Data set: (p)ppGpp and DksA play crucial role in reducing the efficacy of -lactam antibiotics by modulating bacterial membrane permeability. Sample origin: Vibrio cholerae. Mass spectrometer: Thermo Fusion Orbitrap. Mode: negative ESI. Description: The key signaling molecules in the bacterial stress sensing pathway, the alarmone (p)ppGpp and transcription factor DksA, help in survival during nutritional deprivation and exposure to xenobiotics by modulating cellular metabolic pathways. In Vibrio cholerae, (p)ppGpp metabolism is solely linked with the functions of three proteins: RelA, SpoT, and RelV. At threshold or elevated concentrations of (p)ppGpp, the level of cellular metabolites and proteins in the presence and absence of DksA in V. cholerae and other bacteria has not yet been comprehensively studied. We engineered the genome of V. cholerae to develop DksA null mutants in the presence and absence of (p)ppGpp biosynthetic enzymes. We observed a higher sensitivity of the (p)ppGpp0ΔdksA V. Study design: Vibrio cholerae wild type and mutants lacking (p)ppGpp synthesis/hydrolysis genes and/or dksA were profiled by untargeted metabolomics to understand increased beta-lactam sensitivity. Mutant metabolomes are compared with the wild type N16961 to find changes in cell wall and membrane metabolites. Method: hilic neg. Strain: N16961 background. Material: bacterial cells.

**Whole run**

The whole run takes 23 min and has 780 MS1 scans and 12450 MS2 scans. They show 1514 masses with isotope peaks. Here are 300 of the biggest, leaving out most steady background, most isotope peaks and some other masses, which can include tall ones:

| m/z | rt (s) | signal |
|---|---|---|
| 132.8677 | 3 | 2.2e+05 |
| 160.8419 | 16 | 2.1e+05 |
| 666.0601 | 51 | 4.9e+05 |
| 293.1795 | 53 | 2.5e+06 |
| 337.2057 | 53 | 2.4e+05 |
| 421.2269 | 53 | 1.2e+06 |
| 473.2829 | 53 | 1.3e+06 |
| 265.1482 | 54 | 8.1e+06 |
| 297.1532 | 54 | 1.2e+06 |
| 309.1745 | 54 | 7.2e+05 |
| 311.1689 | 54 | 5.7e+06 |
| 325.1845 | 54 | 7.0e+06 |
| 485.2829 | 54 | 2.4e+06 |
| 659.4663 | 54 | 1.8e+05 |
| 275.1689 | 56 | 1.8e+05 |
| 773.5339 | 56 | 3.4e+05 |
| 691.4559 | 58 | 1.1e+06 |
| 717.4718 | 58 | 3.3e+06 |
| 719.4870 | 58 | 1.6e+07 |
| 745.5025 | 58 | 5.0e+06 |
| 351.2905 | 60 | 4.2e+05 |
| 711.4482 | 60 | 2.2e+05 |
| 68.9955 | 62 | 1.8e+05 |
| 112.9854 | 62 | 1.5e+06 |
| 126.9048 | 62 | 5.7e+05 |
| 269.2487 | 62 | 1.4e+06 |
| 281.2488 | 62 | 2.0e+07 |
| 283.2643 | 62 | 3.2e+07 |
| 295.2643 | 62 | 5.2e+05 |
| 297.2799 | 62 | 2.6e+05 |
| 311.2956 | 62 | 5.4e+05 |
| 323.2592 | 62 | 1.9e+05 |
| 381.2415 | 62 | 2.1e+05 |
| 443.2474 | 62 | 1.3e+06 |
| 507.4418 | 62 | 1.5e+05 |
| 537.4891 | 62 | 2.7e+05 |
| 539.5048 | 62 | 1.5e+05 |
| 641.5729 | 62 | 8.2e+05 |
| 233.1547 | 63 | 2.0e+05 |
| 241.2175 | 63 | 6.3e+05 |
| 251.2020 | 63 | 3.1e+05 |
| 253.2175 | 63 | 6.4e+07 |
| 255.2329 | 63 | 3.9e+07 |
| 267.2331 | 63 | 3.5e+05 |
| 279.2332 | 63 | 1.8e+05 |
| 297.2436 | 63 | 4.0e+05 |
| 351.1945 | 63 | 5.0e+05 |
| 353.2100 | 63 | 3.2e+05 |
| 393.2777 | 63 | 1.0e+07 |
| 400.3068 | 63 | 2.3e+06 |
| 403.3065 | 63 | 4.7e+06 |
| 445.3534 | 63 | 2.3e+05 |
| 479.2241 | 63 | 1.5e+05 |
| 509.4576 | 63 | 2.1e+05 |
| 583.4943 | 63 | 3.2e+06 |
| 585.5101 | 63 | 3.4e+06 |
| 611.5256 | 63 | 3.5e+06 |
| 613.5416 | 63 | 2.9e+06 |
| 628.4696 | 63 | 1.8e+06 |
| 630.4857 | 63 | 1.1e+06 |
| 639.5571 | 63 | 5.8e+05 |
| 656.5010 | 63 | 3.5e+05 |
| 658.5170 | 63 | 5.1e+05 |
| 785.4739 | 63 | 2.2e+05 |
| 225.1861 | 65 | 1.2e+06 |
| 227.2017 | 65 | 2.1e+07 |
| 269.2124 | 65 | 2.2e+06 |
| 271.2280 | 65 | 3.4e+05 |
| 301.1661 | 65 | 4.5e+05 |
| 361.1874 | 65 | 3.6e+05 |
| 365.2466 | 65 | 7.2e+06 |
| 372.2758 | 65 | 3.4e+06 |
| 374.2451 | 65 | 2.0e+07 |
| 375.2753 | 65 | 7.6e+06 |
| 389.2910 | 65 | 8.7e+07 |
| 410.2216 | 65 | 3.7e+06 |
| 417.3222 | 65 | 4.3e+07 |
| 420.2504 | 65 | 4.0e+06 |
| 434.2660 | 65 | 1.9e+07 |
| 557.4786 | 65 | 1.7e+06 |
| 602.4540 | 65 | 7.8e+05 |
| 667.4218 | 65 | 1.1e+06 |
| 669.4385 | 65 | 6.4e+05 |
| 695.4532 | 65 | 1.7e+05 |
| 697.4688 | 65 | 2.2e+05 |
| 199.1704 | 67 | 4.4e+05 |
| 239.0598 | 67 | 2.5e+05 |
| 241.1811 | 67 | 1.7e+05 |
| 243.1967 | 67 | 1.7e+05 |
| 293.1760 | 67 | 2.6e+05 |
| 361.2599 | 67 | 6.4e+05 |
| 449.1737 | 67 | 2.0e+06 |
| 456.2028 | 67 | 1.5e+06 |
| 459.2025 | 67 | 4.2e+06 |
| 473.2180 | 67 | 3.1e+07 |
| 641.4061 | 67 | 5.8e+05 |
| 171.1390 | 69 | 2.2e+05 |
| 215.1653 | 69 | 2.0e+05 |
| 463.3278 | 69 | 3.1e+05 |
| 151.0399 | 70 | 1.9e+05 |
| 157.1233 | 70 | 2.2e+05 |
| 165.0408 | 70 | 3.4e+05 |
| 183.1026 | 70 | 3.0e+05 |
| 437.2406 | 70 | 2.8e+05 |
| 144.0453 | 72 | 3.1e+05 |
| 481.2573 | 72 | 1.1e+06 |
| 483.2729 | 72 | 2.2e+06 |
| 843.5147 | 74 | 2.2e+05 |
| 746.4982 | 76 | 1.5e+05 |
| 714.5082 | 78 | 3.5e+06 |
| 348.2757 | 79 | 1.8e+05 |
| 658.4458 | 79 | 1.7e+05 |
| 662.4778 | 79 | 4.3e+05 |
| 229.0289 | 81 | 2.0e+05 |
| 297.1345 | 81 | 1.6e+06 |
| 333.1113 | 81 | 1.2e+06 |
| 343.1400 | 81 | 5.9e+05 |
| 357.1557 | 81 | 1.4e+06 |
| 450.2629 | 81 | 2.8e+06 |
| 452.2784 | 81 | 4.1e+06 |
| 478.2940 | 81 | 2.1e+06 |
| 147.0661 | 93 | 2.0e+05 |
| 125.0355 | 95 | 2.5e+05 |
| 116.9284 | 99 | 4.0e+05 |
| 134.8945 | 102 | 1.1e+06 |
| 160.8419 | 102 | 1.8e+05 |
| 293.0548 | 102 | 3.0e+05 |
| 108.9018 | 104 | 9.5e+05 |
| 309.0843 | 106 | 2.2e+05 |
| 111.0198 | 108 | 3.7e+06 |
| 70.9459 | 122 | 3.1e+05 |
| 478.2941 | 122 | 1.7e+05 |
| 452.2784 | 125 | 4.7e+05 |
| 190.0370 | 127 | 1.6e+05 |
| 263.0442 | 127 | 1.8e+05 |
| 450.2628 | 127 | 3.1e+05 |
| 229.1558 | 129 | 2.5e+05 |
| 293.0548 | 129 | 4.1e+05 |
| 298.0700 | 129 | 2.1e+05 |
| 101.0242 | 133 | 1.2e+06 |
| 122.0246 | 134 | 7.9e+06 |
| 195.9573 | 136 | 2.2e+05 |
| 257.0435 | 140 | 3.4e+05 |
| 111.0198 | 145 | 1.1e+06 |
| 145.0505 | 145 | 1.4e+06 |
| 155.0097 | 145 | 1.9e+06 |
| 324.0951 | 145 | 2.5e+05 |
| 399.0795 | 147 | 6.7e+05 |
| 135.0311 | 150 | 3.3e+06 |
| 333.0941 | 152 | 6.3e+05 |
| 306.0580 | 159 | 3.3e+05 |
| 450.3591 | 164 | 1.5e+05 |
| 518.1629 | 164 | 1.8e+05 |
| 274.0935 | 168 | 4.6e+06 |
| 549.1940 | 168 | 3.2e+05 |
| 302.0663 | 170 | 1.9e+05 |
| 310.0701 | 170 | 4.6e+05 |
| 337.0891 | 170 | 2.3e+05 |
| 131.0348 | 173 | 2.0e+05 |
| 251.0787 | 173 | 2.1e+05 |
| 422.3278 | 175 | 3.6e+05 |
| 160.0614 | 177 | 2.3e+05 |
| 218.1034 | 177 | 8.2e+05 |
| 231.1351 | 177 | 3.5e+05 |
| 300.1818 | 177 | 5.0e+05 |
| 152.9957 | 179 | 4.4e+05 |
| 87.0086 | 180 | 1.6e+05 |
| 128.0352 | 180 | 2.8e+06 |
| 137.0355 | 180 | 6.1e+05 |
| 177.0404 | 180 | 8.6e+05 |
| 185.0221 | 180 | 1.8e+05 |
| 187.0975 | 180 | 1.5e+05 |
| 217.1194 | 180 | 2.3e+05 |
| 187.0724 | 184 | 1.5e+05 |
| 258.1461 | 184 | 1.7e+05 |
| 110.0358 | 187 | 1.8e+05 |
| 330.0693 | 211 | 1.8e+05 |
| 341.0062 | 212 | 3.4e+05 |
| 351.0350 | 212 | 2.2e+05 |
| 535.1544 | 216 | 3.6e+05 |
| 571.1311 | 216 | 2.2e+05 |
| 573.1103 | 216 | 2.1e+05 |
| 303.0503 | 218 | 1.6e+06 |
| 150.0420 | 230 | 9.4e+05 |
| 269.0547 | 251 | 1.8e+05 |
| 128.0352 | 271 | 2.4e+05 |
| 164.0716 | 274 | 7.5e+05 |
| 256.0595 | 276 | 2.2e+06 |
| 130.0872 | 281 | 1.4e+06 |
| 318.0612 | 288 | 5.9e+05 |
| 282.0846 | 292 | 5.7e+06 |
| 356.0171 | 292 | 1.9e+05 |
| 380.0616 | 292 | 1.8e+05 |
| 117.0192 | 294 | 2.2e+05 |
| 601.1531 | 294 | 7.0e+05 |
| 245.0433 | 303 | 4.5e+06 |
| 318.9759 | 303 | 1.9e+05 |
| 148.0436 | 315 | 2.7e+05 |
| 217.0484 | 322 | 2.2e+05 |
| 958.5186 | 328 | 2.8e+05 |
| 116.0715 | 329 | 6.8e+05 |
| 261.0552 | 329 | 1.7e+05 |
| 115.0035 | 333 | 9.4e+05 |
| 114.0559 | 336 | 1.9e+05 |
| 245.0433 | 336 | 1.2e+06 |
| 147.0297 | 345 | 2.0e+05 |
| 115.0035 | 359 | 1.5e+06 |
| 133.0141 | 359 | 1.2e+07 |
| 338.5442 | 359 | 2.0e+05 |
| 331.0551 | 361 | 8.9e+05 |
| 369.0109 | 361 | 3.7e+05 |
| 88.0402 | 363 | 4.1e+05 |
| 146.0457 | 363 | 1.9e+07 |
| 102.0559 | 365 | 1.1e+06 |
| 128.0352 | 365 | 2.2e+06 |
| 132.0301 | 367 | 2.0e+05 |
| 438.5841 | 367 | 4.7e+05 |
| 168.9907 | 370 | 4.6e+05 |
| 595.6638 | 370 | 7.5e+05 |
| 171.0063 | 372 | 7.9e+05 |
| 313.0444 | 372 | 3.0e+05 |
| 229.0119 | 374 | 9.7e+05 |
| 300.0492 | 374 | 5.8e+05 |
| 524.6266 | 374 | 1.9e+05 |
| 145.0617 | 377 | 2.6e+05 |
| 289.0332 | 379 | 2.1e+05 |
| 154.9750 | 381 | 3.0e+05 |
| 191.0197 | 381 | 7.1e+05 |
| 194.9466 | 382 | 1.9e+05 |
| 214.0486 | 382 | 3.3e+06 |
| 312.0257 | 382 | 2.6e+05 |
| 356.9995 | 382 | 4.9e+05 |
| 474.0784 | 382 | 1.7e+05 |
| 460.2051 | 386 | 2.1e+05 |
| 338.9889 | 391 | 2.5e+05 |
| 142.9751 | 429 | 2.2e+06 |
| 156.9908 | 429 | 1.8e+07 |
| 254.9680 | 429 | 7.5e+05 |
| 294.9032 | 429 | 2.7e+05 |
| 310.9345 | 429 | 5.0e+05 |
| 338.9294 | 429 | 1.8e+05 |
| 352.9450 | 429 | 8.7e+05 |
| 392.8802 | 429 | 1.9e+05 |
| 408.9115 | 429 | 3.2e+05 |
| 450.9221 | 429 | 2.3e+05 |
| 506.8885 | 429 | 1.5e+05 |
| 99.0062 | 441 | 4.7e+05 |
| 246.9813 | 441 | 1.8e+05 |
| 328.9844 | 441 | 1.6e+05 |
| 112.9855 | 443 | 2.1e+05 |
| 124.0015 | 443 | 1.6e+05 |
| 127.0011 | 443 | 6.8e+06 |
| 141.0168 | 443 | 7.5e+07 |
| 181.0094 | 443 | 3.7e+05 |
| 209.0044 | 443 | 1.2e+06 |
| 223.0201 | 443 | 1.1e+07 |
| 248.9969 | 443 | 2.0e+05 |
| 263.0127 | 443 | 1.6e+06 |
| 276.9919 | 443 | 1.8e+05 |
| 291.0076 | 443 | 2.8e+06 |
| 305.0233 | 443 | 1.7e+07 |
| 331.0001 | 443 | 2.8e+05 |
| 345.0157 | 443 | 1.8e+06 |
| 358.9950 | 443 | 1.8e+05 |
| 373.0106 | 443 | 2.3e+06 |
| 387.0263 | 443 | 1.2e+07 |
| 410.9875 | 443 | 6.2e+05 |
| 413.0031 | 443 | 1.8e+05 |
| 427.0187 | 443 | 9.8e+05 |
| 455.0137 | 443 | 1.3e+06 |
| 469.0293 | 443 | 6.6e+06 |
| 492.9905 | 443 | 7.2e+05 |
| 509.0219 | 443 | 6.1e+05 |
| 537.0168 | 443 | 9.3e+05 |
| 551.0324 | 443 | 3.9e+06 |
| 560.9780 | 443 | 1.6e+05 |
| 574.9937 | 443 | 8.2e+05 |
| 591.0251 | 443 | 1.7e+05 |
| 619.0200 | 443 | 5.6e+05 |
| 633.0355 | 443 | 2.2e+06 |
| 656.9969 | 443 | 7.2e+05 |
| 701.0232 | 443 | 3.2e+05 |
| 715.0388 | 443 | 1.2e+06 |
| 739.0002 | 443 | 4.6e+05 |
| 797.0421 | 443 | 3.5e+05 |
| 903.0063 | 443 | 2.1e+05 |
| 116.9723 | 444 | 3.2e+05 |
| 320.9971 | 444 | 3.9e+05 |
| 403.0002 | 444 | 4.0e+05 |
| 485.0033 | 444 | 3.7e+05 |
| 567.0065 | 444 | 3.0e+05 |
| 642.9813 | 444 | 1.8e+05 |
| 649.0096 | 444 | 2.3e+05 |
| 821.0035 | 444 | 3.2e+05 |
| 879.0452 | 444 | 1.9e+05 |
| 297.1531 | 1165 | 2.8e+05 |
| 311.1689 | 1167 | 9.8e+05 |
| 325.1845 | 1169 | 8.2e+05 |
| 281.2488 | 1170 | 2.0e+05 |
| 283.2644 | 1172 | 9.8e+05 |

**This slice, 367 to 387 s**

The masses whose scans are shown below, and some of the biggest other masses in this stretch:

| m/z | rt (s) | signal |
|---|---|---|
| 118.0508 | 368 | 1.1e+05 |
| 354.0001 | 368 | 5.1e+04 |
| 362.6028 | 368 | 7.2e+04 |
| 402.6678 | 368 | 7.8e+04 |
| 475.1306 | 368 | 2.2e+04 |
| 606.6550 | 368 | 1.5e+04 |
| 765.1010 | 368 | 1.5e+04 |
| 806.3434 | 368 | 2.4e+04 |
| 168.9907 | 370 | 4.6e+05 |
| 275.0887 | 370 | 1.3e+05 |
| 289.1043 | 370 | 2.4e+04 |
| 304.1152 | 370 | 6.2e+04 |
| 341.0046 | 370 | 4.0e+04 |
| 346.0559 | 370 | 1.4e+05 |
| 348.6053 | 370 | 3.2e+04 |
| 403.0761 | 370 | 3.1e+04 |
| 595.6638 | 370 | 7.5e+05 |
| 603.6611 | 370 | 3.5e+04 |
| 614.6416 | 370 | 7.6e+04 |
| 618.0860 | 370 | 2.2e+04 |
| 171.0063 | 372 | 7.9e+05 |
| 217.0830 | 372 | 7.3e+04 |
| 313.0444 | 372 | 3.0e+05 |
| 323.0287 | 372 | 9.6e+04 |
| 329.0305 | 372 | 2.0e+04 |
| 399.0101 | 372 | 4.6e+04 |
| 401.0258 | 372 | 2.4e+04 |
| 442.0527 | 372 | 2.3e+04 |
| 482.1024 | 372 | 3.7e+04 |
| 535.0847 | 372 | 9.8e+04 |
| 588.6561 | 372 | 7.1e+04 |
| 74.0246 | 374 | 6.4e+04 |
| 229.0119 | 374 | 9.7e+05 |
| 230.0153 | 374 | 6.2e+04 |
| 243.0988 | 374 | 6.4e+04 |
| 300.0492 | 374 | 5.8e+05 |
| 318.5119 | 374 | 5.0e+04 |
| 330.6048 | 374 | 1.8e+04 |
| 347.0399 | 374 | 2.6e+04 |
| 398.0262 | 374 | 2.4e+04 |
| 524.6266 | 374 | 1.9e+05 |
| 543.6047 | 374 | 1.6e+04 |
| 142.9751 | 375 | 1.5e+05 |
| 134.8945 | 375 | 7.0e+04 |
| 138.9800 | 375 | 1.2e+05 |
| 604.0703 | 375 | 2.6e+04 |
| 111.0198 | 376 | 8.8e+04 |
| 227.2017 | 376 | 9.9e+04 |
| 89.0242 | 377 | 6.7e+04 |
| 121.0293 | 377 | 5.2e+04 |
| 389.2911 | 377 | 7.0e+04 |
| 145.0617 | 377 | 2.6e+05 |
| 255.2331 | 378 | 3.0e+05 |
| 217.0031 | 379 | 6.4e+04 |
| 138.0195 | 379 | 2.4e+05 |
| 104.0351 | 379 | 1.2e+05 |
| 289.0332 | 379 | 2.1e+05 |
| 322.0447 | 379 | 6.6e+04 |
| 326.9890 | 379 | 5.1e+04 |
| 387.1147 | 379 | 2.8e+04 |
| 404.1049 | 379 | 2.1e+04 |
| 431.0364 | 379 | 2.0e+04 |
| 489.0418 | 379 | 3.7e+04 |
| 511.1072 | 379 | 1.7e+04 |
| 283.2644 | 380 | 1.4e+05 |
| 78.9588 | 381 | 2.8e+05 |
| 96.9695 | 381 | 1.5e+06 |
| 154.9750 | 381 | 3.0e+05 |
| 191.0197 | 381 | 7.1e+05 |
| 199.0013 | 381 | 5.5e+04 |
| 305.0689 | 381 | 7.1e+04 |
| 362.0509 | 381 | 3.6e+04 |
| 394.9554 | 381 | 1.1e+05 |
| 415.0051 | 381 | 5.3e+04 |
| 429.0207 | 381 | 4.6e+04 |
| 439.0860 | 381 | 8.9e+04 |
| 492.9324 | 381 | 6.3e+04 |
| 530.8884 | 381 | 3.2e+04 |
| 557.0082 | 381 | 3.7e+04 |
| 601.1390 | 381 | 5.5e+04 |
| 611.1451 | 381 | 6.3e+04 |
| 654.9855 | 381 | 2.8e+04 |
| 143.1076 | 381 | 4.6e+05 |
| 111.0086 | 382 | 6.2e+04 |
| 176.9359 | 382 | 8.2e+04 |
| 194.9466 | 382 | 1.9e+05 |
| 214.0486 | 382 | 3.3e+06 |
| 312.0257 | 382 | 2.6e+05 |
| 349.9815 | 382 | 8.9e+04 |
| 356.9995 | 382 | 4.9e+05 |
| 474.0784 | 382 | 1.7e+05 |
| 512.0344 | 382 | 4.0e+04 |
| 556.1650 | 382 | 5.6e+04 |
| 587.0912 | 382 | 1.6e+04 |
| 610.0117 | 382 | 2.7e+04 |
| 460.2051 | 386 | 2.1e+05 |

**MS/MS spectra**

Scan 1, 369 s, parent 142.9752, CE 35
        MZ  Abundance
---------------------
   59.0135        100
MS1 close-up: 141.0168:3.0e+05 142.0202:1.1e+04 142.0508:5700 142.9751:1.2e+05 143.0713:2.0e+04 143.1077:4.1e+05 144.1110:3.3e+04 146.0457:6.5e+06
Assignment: Best ion formula, uncertain: C2H4ClO5-. Another ion of the same compound would help confirm this. The spectrum may be mixed.

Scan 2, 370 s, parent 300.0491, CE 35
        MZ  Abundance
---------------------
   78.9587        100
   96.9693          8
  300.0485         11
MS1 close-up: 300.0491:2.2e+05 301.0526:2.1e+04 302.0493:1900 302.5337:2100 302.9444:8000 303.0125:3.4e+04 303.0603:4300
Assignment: Tentatively N-Acetyl-D-Glucosamine 6-Phosphate, CC(=O)NC1C(O)OC(COP(=O)(O)O)C(O)C1O (C8H16NO9P, [M-H]-). Class: Organooxygen compounds.
Ranked candidates for C8H16NO9P [M-H]-:
  N-Acetyl-D-Glucosamine 6-Phosphate, CC(=O)NC1C(O)OC(COP(=O)(O)O)C(O)C1O, p=0.59
  CC(=O)NC(C=O)C(O)C(O)C(O)COP(=O)(O)O, p=0.07
  none of these, p=0.34

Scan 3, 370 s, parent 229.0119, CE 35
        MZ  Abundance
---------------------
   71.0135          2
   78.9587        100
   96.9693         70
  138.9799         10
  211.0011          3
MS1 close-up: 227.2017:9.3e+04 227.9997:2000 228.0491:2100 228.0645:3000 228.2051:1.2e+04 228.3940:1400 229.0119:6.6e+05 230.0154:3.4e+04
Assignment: Composition C5H10O8P-; not identified further.

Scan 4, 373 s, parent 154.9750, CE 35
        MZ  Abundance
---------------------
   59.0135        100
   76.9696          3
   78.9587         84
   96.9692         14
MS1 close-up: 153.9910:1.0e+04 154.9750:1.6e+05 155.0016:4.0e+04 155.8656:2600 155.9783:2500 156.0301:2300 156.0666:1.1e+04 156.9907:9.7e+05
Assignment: Tentatively 2-Phosphoglycolic Acid, O=C(O)COP(=O)(O)O (C2H5O6P, [M-H]-).
Ranked candidates for C2H5O6P [M-H]-:
  2-Phosphoglycolic Acid, O=C(O)COP(=O)(O)O, p=0.70
  none of these, p=0.30

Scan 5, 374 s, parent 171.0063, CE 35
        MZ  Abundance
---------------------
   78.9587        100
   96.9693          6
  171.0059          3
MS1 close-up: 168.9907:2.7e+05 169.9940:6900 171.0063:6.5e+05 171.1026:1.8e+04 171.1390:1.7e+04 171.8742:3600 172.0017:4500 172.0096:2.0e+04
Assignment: Tentatively Glycerol 3-phosphate, O=P(O)(O)OCC(O)CO (C3H9O6P, [M-H]-).
Ranked candidates for C3H9O6P [M-H]-:
  Glycerol 3-phosphate, O=P(O)(O)OCC(O)CO, p=0.53
  Glycerol 2-phosphate, O=P(O)(O)OC(CO)CO, p=0.23
  none of these, p=0.24

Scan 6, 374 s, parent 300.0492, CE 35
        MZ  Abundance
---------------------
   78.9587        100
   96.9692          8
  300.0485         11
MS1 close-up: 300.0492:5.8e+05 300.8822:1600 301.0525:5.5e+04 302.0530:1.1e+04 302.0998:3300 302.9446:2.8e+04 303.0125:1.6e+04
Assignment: Tentatively N-Acetyl-D-Glucosamine 6-Phosphate, CC(=O)NC1C(O)OC(COP(=O)(O)O)C(O)C1O (C8H16NO9P, [M-H]-). Class: Organooxygen compounds.
Ranked candidates for C8H16NO9P [M-H]-:
  N-Acetyl-D-Glucosamine 6-Phosphate, CC(=O)NC1C(O)OC(COP(=O)(O)O)C(O)C1O, p=0.59
  CC(=O)NC(C=O)C(O)C(O)C(O)COP(=O)(O)O, p=0.07
  none of these, p=0.34

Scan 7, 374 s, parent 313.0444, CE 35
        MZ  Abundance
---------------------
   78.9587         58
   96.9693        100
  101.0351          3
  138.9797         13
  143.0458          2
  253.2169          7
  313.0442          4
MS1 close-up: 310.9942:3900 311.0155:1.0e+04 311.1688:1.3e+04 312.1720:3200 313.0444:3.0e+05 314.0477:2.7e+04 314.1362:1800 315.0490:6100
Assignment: Tentatively Phosphoribosyl-N-formylglycineamide, O=CNCC(=O)NC1OC(COP(=O)(O)O)C(O)C1O (C8H15N2O9P, [M-H]-).
Ranked candidates for C8H15N2O9P [M-H]-:
  Phosphoribosyl-N-formylglycineamide, O=CNCC(=O)NC1OC(COP(=O)(O)O)C(O)C1O, p=0.67
  O=CNCC(=O)NC1OCC(O)C(O)C1OP(=O)(O)O, p=0.03
  none of these, p=0.30

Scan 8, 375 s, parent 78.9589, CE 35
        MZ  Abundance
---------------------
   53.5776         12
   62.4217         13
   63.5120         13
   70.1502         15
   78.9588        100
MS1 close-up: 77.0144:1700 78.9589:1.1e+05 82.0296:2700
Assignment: Comes out with scan 4, which has this ion among its fragments, so it may be a piece formed before the scan. From this scan alone: Best ion formula, uncertain: O3P-. May be an in-source fragment.

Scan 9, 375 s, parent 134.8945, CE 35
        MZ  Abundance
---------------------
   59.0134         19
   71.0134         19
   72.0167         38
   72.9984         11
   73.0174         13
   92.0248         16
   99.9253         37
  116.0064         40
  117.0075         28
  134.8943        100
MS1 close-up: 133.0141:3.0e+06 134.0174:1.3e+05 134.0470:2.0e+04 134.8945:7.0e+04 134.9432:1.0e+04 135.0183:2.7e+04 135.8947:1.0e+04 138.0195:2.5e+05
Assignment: Reads as inorganic or metal-containing ion. A better scan would help confirm this.

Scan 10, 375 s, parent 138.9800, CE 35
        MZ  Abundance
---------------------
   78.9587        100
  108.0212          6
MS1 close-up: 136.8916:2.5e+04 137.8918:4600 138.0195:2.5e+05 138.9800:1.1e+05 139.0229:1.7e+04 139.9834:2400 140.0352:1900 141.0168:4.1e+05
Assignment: Comes out with scan 3, whose fragments include this mass, so it may be a piece formed before the scan. Without that clue: Composition C2H4O5P-; not identified further.

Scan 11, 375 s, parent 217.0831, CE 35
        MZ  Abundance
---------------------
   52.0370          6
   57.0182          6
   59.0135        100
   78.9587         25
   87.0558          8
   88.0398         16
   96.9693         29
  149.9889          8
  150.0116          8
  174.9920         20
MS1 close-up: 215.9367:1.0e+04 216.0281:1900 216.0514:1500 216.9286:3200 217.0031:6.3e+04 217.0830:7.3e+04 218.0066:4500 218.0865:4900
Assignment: Tentative formulas, best first: C8H13N2O5- 0.61. Losses from the precursor: C5H7NO3 to 88.0398.

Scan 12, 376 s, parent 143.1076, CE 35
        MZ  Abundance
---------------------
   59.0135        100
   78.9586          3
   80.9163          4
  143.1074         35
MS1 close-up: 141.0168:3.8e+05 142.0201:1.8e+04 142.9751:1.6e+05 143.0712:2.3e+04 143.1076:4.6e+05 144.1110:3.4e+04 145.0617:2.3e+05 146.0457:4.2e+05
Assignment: Ion C8H15O2-, likely [M-H]- of C8H16O2; structure open.
Ranked candidates for C8H16O2 [M-H]-:
  octanoate, CCCCCCCC(=O)O, p=0.09
  Hexyl acetate, CCCCCCOC(C)=O, p=0.06
  3,3-dimethylhexanoic acid, CCCC(C)(C)CC(=O)O, p=0.03
  oct-4-ene-1,2-diol, CCCC=CCC(O)CO, p=0.03
  3,5-dimethylhexanoic acid, CC(C)CC(C)CC(=O)O, p=0.03
  none of these, p=0.76

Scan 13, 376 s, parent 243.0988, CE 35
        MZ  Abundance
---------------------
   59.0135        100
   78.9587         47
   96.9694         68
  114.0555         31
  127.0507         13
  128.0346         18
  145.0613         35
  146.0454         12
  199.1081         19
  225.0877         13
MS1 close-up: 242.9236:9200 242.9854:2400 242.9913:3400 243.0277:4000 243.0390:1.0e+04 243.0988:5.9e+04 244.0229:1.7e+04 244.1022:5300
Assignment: Ion C10H15N2O5-, likely [M-H]- of C10H16N2O5; structure open. A better scan would help confirm this.
Ranked candidates for C10H16N2O5 [M-H]-:
  Prolylglutamic acid, O=C(O)CCC(NC(=O)C1CCCN1)C(=O)O, p=0.16
  Glu-Pro, NC(CCC(=O)O)C(=O)N1CCCC1C(=O)O, p=0.03
  none of these, p=0.81

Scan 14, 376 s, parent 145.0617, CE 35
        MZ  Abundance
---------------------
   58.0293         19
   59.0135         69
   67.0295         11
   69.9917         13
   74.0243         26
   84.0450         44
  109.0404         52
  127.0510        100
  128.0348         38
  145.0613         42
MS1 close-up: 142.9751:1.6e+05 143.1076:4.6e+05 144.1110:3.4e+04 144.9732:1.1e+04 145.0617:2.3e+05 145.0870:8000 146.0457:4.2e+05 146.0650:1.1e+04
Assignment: Composition C5H9N2O3-; not identified further.

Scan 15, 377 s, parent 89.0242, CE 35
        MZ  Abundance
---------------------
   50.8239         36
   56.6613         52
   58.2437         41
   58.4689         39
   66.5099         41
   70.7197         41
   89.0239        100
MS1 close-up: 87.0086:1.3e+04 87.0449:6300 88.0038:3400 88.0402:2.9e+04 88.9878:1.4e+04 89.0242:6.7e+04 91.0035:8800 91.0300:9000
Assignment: Best ion formula, uncertain: C3H5O3-. A better scan would help confirm this. Much of the strong signal is not assigned to this ion.

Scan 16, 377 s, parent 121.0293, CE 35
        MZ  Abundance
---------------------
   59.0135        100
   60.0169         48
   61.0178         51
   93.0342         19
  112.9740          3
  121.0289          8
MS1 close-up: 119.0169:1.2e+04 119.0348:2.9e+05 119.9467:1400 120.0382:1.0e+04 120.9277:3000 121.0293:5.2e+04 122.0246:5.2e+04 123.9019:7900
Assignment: Ion C7H5O2-, likely [M-H]- of C7H6O2; structure open.

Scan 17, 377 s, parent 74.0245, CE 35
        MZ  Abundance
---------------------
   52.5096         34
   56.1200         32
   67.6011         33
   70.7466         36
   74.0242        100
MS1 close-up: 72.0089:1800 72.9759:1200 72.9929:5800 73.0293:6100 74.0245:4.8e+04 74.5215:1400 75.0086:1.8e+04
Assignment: Composition C2H4NO2-; not identified further. May be an in-source fragment. Much of the strong signal is not assigned to this ion.

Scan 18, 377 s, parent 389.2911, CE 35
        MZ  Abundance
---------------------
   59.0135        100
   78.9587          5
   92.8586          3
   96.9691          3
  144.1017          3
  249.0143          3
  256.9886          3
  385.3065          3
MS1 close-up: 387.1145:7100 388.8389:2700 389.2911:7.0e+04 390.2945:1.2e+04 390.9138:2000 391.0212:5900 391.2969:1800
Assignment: Best ion formula, uncertain: C21H41O6-.

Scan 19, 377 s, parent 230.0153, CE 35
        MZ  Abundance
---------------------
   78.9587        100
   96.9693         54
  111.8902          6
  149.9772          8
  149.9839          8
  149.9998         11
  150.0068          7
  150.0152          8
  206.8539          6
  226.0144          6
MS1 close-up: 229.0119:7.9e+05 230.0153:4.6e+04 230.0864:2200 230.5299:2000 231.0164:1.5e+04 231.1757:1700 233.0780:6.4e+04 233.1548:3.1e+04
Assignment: Tentatively Ribose-5-phosphate, O=CC(O)C(O)C(O)COP(=O)(O)O (C5H11O8P, [M-H]-). The selected precursor is its M+1 isotope peak.

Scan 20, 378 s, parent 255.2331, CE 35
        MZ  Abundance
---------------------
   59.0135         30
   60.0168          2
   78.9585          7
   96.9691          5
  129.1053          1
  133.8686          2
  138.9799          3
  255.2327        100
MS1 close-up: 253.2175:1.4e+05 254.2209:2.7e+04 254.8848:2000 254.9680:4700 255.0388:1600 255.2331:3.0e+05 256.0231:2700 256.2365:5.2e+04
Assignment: Composition C16H31O2-; not identified further. A better scan would help confirm this.
Ranked candidates for C16H32O2 [M-H]-:
  tetradecan-2-yl acetate, CCCCCCCCCCCCC(C)OC(C)=O, p=0.05
  Tetradecyl acetate, CCCCCCCCCCCCCCOC(C)=O, p=0.04
  tetradecan-6-yl acetate, CCCCCCCCC(CCCCC)OC(C)=O, p=0.03
  tetradecan-7-yl acetate, CCCCCCCC(CCCCCC)OC(C)=O, p=0.03
  none of these, p=0.85

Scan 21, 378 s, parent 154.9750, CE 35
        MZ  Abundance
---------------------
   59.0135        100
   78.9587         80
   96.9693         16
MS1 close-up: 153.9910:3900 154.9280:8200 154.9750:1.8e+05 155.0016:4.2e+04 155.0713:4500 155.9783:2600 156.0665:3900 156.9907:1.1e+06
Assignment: Tentatively 2-Phosphoglycolic Acid, O=C(O)COP(=O)(O)O (C2H5O6P, [M-H]-).
Ranked candidates for C2H5O6P [M-H]-:
  2-Phosphoglycolic Acid, O=C(O)COP(=O)(O)O, p=0.70
  none of these, p=0.30

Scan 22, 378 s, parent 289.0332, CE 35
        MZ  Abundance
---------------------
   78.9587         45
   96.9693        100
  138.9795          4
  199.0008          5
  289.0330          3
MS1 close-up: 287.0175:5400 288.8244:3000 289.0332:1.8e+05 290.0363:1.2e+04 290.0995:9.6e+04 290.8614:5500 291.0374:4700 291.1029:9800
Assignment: Assigned product ions: 199.0008 C4H8O7P-, 138.9795 C2H4O5P-, 96.9693 H2O4P-, 78.9587 O3P-. Tentatively Sedoheptulose 7-phosphate, O=C(CO)C(O)C(O)C(O)C(O)COP(=O)(O)O (C7H15O10P, [M-H]-). Class: Organooxygen compounds.
Ranked candidates for C7H15O10P [M-H]-:
  Sedoheptulose 7-phosphate, O=C(CO)C(O)C(O)C(O)C(O)COP(=O)(O)O, p=0.56
  O=P(O)(O)OCC1OC(O)(CO)C(O)C(O)C1O, p=0.05
  none of these, p=0.39

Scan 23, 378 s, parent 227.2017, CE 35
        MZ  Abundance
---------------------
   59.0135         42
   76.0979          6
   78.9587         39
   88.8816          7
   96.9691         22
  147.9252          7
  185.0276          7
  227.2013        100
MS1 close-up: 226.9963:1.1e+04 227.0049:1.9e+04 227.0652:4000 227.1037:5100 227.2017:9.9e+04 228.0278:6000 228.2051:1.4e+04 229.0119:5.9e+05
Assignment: Ion C14H27O2-, likely [M-H]- of C14H28O2; structure open.

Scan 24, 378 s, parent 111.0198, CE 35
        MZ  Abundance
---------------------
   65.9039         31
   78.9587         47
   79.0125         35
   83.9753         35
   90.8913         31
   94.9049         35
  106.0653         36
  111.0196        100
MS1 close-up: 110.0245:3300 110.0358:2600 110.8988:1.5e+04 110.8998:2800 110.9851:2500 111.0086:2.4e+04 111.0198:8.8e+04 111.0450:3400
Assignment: Reads as inorganic or metal-containing ion.

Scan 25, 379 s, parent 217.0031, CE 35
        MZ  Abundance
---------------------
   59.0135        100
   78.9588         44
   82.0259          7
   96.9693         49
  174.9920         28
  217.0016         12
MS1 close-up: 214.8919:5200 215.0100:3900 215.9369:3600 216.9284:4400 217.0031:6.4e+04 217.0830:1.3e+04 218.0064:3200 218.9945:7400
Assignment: Tentative formulas, best first: C4H11O6P2- 0.36. Losses from the precursor: C2H2O to 174.9920.

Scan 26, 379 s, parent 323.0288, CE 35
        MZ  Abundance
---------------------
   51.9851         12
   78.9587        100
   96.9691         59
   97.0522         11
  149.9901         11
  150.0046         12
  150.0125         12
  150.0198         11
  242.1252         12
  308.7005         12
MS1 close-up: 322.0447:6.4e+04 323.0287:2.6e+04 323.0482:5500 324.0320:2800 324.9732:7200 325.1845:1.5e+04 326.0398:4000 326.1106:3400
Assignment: Ion C9H12N2O9P-, likely [M-H]- of C9H13N2O9P; structure open.
Ranked candidates for C9H13N2O9P [M-H]-:
  Uridine monophosphate, O=c1nc(O)ccn1C1OC(COP(=O)(O)O)C(O)C1O, p=0.44
  pseudouridine 5'-phosphate, O=c1[nH]cc(C2OC(COP(=O)(O)O)C(O)C2O)c(=O)[nH]1, p=0.07
  none of these, p=0.49

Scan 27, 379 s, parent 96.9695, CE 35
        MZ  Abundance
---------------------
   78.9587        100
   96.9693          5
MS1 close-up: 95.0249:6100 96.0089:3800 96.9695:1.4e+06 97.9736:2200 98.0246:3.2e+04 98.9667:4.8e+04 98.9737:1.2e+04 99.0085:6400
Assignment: Composition H2O4P-; not identified further. May be an in-source fragment.

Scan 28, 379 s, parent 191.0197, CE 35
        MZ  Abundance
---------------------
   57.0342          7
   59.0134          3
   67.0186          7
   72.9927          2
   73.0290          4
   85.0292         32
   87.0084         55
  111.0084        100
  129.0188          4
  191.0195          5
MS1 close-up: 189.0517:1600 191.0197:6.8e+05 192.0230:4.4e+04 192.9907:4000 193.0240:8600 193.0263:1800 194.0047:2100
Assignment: Neutral formula C6H8O7 ([M-H]-); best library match Citric acid, SMILES O=C(O)CC(O)(CC(=O)O)C(=O)O. Isomers are not excluded. Class: Organic acids and derivatives / Carboxylic acids and derivatives.

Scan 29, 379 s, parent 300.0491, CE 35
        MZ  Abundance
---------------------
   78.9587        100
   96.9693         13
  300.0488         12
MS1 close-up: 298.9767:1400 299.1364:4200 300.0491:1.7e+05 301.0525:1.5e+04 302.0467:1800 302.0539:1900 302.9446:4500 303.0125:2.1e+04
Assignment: [M-H]- of C8H16NO9P, probably CC(=O)OCC(NCC(O)COP(=O)(O)O)C(=O)O.
Ranked candidates for C8H16NO9P [M-H]-:
  CC(=O)OCC(NCC(O)COP(=O)(O)O)C(=O)O, p=0.73
  N-Acetyl-glucosamine 1-phosphate, CC(=O)NC1C(OP(=O)(O)O)OC(CO)C(O)C1O, p=0.14
  none of these, p=0.13

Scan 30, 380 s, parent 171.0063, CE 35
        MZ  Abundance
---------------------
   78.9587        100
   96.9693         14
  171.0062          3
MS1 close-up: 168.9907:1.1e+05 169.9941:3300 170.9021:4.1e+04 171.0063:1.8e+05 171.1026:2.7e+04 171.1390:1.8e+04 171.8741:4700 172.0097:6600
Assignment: Composition C3H8O6P-; not identified further.

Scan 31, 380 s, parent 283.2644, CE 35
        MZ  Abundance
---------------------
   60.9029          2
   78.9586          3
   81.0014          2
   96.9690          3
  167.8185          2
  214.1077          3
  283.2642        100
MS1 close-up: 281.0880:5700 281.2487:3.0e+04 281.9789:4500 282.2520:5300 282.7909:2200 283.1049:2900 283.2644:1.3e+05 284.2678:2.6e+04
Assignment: Best ion formula, uncertain: C18H35O2-.

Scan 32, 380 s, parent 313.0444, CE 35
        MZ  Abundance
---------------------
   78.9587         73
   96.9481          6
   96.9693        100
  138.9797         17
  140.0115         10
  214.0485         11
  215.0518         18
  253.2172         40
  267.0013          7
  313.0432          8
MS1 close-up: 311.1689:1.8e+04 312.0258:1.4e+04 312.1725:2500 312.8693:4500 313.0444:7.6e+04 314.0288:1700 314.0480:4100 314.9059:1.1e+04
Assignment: Tentatively Phosphoribosyl-N-formylglycineamide, O=CNCC(=O)NC1OC(COP(=O)(O)O)C(O)C1O (C8H15N2O9P, [M-H]-).
Ranked candidates for C8H15N2O9P [M-H]-:
  Phosphoribosyl-N-formylglycineamide, O=CNCC(=O)NC1OC(COP(=O)(O)O)C(O)C1O, p=0.63
  O=CNCC(=O)NC1OCC(O)C(O)C1OP(=O)(O)O, p=0.03
  none of these, p=0.34

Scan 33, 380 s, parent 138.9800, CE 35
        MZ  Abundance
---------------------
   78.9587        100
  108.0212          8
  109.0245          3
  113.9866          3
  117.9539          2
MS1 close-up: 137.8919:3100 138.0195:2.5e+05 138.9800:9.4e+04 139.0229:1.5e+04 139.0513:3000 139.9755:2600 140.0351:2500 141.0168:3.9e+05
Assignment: Appears at about the same time as scan 3, whose fragments include this mass, so it may be a piece formed before the scan. Going by this scan only: Best ion formula, uncertain: C2H4O5P-.

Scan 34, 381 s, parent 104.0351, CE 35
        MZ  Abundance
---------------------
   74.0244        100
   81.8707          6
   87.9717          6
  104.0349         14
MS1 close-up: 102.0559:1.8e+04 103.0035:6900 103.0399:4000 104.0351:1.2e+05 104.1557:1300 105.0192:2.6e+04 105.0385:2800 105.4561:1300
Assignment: Ion C3H6NO3-, likely [M-H]- of C3H7NO3; structure open.
Ranked candidates for C3H7NO3 [M-H]-:
  SERINE, NC(CO)C(=O)O, p=0.26
  none of these, p=0.74

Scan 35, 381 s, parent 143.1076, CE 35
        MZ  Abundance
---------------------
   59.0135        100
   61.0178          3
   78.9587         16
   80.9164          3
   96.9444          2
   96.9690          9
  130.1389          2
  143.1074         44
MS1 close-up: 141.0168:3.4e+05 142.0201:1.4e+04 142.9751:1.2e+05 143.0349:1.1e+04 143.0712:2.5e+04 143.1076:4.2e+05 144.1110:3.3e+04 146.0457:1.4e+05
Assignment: Ion C8H15O2-, likely [M-H]- of C8H16O2; structure open. A better scan would help confirm this.
Ranked candidates for C8H16O2 [M-H]-:
  octanoate, CCCCCCCC(=O)O, p=0.25
  Hexyl acetate, CCCCCCOC(C)=O, p=0.05
  none of these, p=0.70

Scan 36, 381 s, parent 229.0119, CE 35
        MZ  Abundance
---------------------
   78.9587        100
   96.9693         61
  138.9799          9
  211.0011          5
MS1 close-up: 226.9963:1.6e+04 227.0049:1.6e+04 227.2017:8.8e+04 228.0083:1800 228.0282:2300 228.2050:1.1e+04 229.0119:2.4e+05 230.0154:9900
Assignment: Fragments: 211.0011 C5H8O7P-, 138.9799 C2H4O5P-, 96.9693 H2O4P-, 78.9587 O3P-. Tentatively Ribose-5-phosphate, O=CC(O)C(O)C(O)COP(=O)(O)O (C5H11O8P, [M-H]-).
Ranked candidates for C5H11O8P [M-H]-:
  Ribose-5-phosphate, O=CC(O)C(O)C(O)COP(=O)(O)O, p=0.59
  Ribose 5-phosphate, O=P(O)(O)OCC1OC(O)C(O)C1O, p=0.08
  none of these, p=0.33

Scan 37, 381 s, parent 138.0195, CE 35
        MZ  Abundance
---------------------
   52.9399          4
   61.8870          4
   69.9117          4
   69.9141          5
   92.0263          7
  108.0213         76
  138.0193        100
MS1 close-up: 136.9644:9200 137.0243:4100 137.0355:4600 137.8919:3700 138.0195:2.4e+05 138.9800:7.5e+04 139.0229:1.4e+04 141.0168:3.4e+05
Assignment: Tentatively 4-Nitrophenol, O=[N+]([O-])c1ccc(O)cc1 (C6H5NO3, [M-H]-).

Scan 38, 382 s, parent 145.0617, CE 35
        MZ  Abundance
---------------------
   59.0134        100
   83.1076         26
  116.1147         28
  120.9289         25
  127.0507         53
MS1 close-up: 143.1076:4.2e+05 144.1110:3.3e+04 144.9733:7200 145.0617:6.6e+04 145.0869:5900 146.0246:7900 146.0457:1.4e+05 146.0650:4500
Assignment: Ion C5H9N2O3-, likely [M-H]- of C5H10N2O3; structure open.

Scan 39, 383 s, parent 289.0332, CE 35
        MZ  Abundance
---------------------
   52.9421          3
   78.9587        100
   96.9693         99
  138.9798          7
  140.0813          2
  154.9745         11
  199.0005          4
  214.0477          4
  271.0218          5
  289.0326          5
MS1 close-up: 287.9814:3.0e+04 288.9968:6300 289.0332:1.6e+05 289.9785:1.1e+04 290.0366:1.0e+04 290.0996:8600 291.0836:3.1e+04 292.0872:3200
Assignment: Fragments: 96.9693 H2O4P-, 78.9587 O3P-. Ion C7H14O10P-, likely [M-H]- of C7H15O10P; structure open. Class: Organooxygen compounds.
Ranked candidates for C7H15O10P [M-H]-:
  Sedoheptulose 7-phosphate, O=C(CO)C(O)C(O)C(O)C(O)COP(=O)(O)O, p=0.49
  O=P(O)(O)OCC1OC(O)(CO)C(O)C(O)C1O, p=0.04
  none of these, p=0.47

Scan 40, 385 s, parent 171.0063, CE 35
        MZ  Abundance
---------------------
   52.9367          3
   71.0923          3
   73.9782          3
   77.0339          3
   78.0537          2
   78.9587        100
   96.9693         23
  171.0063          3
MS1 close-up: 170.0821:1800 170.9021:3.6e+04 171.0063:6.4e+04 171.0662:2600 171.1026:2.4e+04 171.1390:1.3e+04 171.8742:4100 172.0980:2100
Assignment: Peaks explained: 96.9693 H2O4P-, 78.9587 O3P-. Composition C3H8O6P-; not identified further.

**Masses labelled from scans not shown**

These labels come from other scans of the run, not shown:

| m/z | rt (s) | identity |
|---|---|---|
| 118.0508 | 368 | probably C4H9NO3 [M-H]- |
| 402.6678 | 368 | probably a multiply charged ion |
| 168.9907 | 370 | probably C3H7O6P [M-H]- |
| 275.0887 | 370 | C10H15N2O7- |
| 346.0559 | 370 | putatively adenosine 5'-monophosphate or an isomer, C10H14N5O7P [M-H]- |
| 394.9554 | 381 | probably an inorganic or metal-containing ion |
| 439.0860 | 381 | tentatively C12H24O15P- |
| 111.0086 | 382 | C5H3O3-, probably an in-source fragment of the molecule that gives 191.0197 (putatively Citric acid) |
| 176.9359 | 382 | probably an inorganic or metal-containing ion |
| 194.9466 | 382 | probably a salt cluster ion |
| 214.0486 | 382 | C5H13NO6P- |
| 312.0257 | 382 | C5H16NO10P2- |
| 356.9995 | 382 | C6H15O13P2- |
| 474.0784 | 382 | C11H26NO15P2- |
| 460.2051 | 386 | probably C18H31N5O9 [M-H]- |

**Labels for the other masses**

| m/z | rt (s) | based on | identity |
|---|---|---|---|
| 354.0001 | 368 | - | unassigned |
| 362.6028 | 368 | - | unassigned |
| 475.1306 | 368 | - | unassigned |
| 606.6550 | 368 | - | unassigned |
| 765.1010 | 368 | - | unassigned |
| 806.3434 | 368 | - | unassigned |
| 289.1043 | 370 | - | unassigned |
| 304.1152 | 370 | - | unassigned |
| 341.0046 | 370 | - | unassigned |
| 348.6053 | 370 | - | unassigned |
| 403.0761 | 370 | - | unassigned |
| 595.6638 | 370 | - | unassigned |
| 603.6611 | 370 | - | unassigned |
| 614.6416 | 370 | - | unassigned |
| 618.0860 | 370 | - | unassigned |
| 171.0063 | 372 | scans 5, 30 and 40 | tentatively Glycerol 3-phosphate, C3H9O6P [M-H]- |
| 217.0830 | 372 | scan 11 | unassigned |
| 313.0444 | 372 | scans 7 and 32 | tentatively Phosphoribosyl-N-formylglycineamide, C8H15N2O9P [M-H]- |
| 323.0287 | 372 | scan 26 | probably C9H13N2O9P [M-H]- |
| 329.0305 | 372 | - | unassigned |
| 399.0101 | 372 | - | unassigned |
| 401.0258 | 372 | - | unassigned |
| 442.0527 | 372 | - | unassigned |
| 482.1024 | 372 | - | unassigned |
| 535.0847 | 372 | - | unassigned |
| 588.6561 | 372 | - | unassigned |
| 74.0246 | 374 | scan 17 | probably C2H4NO2- (the spectrum may be mixed) |
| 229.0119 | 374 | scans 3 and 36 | tentatively Ribose-5-phosphate, C5H11O8P [M-H]- |
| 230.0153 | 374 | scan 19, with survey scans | probably an isotope peak of 229.0119 |
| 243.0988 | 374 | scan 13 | probably C10H16N2O5 [M-H]- |
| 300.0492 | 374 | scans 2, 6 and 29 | likely CC(=O)OCC(NCC(O)COP(=O)(O)O)C(=O)O, C8H16NO9P [M-H]- |
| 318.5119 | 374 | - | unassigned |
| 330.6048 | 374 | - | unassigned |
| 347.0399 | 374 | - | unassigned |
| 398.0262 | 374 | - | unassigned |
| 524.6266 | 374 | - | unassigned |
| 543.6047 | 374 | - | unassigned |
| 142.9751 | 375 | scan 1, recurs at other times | tentatively C2H4ClO5- (the spectrum may be mixed) (perhaps background, or a peak's tail) |
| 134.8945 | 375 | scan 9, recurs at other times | probably an inorganic or metal-containing ion (perhaps background, or a peak's tail) |
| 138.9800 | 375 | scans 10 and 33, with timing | C2H4O5P-, probably an in-source fragment of the molecule that gives 229.0119 (tentatively Ribose-5-phosphate) |
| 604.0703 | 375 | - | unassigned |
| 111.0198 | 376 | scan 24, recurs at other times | probably an inorganic or metal-containing ion (perhaps background, or a peak's tail) |
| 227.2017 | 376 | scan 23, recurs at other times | probably C14H28O2 [M-H]- (perhaps background, or a peak's tail) |
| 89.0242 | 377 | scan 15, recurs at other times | tentatively C3H5O3- (the spectrum may be mixed) (perhaps background, or a peak's tail) |
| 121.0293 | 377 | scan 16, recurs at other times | probably C7H6O2 [M-H]- (perhaps background, or a peak's tail) |
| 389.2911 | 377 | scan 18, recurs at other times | tentatively C21H41O6- (perhaps background, or a peak's tail) |
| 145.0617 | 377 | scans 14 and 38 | probably C5H10N2O3 [M-H]- |
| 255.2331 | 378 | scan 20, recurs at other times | probably C16H31O2- (perhaps background, or a peak's tail) |
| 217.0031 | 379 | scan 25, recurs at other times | unassigned (perhaps background, or a peak's tail) |
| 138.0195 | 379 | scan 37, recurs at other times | tentatively 4-Nitrophenol, C6H5NO3 [M-H]-, usually a lab contaminant (perhaps background, or a peak's tail) |
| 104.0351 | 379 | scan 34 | probably C3H7NO3 [M-H]- |
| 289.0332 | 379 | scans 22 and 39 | tentatively Sedoheptulose 7-phosphate, C7H15O10P [M-H]- |
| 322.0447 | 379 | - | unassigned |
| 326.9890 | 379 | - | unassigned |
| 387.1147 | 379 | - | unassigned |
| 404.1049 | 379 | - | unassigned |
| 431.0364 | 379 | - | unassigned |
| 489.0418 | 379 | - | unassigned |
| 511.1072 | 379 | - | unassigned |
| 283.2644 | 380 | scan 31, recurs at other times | tentatively C18H35O2- (perhaps background, or a peak's tail) |
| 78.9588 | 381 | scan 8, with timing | O3P-, probably an in-source fragment of the molecule that gives 154.9750 (tentatively 2-Phosphoglycolic Acid) |
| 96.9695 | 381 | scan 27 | probably H2O4P- |
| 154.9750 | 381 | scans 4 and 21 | tentatively 2-Phosphoglycolic Acid, C2H5O6P [M-H]- |
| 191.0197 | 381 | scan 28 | putatively Citric acid, C6H8O7 [M-H]- |
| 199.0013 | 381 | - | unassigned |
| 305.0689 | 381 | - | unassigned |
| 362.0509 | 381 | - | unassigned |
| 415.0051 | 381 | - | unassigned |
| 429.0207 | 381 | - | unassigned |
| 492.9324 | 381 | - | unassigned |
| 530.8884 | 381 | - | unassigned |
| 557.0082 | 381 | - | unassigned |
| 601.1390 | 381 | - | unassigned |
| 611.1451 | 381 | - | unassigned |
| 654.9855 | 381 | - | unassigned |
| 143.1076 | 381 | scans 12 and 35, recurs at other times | probably C8H16O2 [M-H]- (perhaps background, or a peak's tail) |
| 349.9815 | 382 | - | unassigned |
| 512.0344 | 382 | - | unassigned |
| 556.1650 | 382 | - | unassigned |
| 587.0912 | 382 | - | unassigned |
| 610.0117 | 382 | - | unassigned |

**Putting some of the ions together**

- At 374 s, 2 masses probably come from one molecule, tentatively Ribose-5-phosphate (C5H11O8P): 229.0119 [M-H]- and 138.9800 fragment.
- At 381 s, 2 masses probably come from one molecule, putatively Citric acid (C6H8O7): 191.0197 [M-H]- and 111.0086 fragment.
- At 381 s, 2 masses probably come from one molecule, tentatively 2-Phosphoglycolic Acid (C2H5O6P): 154.9750 [M-H]- and 78.9588 fragment.